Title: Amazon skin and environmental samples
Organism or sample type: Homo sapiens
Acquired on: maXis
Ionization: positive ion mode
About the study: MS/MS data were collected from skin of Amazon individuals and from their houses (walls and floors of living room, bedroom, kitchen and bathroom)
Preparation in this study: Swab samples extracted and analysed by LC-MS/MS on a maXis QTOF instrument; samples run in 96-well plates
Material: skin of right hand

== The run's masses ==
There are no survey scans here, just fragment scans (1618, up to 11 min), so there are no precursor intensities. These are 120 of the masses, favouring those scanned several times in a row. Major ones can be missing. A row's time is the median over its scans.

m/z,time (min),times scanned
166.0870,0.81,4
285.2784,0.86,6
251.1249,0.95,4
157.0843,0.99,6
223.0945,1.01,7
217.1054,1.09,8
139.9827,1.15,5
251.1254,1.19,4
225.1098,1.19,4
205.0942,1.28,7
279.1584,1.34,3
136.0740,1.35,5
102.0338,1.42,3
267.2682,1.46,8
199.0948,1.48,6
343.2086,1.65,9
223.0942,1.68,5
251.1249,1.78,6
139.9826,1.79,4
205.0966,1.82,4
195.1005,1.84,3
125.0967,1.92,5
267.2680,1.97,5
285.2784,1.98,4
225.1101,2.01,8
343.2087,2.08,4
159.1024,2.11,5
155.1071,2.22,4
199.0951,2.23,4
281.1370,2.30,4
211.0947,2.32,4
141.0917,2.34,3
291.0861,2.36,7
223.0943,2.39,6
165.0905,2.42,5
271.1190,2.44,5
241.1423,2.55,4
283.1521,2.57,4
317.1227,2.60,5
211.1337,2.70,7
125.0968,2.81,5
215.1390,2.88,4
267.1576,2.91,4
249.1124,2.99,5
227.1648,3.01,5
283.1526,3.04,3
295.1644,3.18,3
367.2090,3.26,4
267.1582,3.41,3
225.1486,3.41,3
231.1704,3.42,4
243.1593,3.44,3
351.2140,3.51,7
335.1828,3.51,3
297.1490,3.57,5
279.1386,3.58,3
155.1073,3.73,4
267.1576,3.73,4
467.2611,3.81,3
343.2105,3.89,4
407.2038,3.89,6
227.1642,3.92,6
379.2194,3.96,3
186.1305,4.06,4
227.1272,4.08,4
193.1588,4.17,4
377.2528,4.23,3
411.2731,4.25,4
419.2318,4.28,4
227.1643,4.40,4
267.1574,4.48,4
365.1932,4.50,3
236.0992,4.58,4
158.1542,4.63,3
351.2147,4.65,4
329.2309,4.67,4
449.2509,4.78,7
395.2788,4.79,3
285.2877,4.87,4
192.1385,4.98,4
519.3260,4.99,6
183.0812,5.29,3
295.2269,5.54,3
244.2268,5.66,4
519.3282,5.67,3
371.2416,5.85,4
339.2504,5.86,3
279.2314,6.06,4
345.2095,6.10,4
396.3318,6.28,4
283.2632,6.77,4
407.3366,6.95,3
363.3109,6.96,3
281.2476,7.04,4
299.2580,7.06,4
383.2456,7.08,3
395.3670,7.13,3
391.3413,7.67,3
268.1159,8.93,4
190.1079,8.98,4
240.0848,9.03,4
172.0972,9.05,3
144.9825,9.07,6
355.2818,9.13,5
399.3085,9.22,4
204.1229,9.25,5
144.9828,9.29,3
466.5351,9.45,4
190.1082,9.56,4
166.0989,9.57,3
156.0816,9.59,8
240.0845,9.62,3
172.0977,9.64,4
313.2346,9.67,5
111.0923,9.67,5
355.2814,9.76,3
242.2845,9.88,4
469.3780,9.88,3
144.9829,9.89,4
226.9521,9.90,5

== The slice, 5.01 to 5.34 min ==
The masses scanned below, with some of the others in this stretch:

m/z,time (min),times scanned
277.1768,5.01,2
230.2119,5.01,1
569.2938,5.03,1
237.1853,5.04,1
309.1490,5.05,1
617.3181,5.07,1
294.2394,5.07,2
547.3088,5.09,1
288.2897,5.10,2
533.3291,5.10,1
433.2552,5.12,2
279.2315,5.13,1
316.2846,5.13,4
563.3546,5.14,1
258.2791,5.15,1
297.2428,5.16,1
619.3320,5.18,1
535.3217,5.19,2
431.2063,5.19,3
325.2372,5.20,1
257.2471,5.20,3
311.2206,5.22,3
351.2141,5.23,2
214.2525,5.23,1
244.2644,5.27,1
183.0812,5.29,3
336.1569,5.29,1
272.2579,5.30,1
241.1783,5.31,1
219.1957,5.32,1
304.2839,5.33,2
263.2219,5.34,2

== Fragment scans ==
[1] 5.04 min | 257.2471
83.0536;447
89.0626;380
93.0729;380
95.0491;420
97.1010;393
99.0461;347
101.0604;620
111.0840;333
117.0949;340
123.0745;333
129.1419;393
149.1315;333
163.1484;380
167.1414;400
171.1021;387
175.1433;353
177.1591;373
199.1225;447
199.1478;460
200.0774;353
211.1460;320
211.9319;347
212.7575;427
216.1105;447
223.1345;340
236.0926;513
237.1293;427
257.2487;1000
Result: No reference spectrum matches. Formula: undetermined. Low-mass fragments fit 101.0604 C5H9O2+, 97.1010 C7H13+.

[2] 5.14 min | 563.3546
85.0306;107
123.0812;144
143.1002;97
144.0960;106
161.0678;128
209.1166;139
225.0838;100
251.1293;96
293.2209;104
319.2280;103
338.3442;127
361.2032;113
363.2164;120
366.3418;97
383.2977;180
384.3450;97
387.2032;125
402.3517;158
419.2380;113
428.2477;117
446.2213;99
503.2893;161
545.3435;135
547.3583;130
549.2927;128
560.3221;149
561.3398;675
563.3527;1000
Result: Ion formula probably C30H52NaO8+. Another ion of the same compound would help confirm this.

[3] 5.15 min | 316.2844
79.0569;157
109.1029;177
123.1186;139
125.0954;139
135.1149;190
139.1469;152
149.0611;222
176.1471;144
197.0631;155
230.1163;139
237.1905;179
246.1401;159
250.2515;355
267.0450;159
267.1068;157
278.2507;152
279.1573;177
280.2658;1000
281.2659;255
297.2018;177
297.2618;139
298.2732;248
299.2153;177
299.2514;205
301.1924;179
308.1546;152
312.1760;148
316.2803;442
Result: Ion formula C18H38NO3+; adduct and structure open. This scan alone may not settle the call. Much of the strong signal is not assigned to this ion.

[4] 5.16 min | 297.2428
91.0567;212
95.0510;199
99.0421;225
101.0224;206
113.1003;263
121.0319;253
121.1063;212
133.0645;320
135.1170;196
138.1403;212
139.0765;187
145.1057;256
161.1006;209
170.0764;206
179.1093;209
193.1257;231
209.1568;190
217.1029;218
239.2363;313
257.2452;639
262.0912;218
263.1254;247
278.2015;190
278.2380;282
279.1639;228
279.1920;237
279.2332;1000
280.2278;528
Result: Ion formula C18H33O3+; adduct and structure open. Much of the strong signal is not assigned to this ion.

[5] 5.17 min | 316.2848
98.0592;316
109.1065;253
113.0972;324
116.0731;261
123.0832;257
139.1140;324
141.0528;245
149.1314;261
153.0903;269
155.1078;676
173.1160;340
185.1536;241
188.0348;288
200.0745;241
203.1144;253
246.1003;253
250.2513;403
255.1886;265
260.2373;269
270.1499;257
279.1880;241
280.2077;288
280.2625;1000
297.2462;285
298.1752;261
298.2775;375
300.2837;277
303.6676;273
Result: Ion formula C18H38NO3+; adduct and structure open. Much of the strong signal is not assigned to this ion.

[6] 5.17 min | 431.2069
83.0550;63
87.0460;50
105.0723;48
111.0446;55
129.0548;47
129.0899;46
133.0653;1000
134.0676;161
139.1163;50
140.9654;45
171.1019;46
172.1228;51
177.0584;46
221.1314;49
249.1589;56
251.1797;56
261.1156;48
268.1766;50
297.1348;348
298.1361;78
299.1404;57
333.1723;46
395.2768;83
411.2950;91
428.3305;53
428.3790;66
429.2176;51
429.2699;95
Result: Ion formula probably C24H31O7+.
Fragment ions:
- m/z 111.0446 C6H7O2+
- m/z 129.0548 C6H9O3+
- m/z 133.0653 C9H9O+
- m/z 171.1019 C9H15O3+
- m/z 221.1314 C17H17+
- m/z 251.1797 C19H23+
- m/z 297.1348 C15H21O6+

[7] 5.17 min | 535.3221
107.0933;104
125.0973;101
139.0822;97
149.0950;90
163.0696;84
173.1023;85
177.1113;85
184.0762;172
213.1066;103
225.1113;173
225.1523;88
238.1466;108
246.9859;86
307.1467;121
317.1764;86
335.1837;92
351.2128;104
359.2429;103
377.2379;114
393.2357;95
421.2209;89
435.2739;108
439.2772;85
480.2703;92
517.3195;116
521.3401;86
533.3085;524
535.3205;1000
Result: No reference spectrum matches. Formula: undetermined. Low-mass fragments fit 173.1023 C6H13N4O2+.

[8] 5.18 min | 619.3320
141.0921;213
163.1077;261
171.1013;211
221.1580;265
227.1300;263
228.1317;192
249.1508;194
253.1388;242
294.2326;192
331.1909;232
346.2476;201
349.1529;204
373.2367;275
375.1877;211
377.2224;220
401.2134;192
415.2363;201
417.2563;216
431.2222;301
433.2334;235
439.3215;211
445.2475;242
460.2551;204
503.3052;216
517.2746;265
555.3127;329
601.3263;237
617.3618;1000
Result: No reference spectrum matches. Formula: undetermined. Neutral losses: CH2O2 + H2O to 555.3127. Low-mass fragments fit 163.1077 C6H15N2O3+.

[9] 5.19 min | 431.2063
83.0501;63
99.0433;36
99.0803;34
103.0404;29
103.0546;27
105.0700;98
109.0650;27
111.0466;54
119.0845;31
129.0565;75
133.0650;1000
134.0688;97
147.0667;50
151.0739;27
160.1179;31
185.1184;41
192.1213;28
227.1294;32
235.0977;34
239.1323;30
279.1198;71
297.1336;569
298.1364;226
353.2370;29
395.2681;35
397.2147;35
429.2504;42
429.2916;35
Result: Ion formula probably C24H31O7+.
Fragment ions:
- m/z 83.0501 C5H7O+
- m/z 105.0700 C8H9+
- m/z 133.0650 C9H9O+
- m/z 185.1184 C10H17O3+
- m/z 297.1336 C15H21O6+

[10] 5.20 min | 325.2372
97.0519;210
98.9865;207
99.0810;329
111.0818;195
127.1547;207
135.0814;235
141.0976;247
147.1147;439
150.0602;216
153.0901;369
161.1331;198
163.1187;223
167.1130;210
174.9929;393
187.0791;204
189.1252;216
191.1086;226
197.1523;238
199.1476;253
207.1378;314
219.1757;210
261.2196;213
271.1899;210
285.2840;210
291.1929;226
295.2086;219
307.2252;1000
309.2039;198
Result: Ion formula probably C19H33O4+. Much of the strong signal is not assigned to this ion.

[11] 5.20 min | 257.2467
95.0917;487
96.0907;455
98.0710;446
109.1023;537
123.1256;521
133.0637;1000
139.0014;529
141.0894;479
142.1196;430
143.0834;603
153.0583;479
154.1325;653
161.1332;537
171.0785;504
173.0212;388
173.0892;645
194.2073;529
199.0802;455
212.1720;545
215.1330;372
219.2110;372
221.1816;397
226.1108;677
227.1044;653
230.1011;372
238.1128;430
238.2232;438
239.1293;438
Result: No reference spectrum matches. Formula: undetermined.

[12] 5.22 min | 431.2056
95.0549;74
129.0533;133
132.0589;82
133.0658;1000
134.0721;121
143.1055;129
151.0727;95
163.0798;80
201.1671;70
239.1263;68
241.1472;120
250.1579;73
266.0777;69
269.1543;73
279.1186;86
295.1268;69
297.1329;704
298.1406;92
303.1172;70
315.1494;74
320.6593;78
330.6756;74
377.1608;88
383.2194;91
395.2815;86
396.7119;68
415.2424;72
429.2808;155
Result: Ion formula probably C24H31O7+. This scan alone may not settle the call.
Fragment ions:
- m/z 133.0658 C9H9O+
- m/z 134.0721 C9H10O+•
- m/z 239.1263 C13H19O4+
- m/z 269.1543 C18H21O2+
- m/z 297.1329 C15H21O6+
- m/z 377.1608 C20H25O7+ (loss of C4H6)

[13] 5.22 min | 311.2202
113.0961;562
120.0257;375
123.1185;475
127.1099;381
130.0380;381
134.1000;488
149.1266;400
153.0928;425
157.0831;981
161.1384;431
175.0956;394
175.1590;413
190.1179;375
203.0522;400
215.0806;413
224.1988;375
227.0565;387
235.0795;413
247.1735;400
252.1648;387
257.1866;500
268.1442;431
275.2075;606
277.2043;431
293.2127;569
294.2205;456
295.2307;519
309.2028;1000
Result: Ion formula C18H31O4+; adduct and structure open. This scan alone may not settle the call. Much of the strong signal is not assigned to this ion.

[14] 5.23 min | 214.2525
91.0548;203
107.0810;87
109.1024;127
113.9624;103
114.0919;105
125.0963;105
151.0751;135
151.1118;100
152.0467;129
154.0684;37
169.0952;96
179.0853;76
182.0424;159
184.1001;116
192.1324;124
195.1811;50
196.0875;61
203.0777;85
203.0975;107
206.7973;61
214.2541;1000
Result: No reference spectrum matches. Formula: undetermined.

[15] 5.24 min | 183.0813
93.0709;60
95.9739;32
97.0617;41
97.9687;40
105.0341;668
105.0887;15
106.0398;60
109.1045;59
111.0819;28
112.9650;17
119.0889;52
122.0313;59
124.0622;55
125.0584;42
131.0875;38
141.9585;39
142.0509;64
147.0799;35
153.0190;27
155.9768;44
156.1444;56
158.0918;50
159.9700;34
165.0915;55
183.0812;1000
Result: Likely Benzophenone, O=C(c1ccccc1)c1ccccc1 (C13H10O, [M+H]+). Likely class: Benzene and substituted derivatives. This scan alone may not settle the call.
Fragment ions:
- m/z 105.0341 C7H5O+ benzoyl
- m/z 183.0812 C13H11O+ (precursor)
Candidates for C13H10O [M+H]+, with the chance of each:
- Benzophenone, O=C(c1ccccc1)c1ccccc1 (0.86)
- other (0.14)

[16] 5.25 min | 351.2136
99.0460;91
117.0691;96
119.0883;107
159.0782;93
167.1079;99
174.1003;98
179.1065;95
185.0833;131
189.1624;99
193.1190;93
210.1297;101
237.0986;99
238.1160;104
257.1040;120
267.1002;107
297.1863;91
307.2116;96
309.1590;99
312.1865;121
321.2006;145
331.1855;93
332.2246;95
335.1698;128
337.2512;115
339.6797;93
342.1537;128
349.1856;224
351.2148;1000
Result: Ion formula probably C18H32NaO5+. Another ion of the same compound would help confirm this.

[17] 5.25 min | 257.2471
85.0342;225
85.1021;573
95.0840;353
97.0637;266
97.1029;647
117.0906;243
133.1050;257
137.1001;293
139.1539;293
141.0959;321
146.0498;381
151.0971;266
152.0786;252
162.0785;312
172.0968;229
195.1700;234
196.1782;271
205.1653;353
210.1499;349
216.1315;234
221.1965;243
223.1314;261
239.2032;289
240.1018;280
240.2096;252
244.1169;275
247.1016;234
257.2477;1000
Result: Ion formula probably C16H33O2+. Much of the strong signal is not assigned to this ion.

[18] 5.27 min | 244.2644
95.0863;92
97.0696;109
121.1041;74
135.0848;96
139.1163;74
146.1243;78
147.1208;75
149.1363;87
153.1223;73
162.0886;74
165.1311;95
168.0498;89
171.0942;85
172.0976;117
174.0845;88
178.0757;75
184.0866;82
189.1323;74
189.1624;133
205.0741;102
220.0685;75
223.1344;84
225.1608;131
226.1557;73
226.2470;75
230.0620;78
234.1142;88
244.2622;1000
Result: Ion formula probably C15H34NO+.

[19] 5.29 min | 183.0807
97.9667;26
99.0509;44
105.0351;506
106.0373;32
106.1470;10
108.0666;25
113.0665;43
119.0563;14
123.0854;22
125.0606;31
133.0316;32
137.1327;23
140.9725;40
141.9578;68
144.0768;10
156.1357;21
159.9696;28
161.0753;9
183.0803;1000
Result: Ion formula C13H11O+; adduct and structure open. This scan alone may not settle the call.

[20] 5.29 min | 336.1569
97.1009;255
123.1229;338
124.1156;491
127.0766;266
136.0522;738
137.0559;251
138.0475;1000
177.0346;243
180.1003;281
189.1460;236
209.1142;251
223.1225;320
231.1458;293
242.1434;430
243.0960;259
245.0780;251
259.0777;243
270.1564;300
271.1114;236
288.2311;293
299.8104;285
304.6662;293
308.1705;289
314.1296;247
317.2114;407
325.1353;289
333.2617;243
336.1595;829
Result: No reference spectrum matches. Formula: undetermined. Low-mass fragments fit 97.1009 C7H13+.

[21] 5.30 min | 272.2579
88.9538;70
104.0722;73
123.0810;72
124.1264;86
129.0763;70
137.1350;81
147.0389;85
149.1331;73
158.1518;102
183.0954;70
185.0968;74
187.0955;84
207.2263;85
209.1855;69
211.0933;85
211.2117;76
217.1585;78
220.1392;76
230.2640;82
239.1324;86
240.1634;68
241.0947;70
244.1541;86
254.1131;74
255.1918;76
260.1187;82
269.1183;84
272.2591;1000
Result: Ion formula probably C16H34NO2+. This scan alone may not settle the call.

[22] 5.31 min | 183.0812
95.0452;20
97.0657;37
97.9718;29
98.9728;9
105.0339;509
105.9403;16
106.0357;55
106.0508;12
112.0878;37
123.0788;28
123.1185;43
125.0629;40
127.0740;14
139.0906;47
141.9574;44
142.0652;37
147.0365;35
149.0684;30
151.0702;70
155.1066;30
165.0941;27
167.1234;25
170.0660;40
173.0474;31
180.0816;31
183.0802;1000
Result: Tentatively Benzophenone, O=C(c1ccccc1)c1ccccc1 (C13H10O, [M+H]+). Likely class: Benzene and substituted derivatives.
Fragment ions:
- m/z 105.0339 C7H5O+ (loss of C6H6)
- m/z 183.0802 C13H11O+ (precursor)
Candidates for C13H10O [M+H]+, with the chance of each:
- Benzophenone, O=C(c1ccccc1)c1ccccc1 (0.62)
- other (0.38)

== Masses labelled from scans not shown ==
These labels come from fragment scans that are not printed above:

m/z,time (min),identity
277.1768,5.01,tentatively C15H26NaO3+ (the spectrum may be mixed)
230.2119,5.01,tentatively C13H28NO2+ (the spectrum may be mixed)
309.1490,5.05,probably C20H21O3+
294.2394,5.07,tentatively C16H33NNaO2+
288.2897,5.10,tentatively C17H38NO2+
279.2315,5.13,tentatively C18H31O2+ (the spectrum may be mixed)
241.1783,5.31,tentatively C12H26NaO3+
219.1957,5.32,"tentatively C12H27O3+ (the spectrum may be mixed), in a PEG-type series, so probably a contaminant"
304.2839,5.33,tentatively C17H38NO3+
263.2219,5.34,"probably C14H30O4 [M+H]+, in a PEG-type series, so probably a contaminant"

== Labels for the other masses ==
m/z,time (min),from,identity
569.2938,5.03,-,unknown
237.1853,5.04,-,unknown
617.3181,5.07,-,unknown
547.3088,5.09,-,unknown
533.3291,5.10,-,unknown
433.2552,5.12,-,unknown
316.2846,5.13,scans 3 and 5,probably C18H38NO3+ (the spectrum may be mixed)
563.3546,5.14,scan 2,tentatively C30H52NaO8+
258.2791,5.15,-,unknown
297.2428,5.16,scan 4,probably C18H33O3+ (the spectrum may be mixed)
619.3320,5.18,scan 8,unknown
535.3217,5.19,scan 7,unknown
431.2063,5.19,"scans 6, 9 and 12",tentatively C24H31O7+
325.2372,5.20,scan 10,tentatively C19H33O4+ (the spectrum may be mixed)
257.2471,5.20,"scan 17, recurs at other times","tentatively C16H33O2+ (the spectrum may be mixed) (perhaps background, or a peak's tail)"
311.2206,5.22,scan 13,probably C18H31O4+ (the spectrum may be mixed)
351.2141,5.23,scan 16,tentatively C18H32NaO5+
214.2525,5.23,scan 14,unknown
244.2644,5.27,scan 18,tentatively C15H34NO+
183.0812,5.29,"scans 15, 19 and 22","likely Benzophenone, C13H10O [M+H]+, usually a lab contaminant"
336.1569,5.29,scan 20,unknown
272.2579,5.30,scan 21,tentatively C16H34NO2+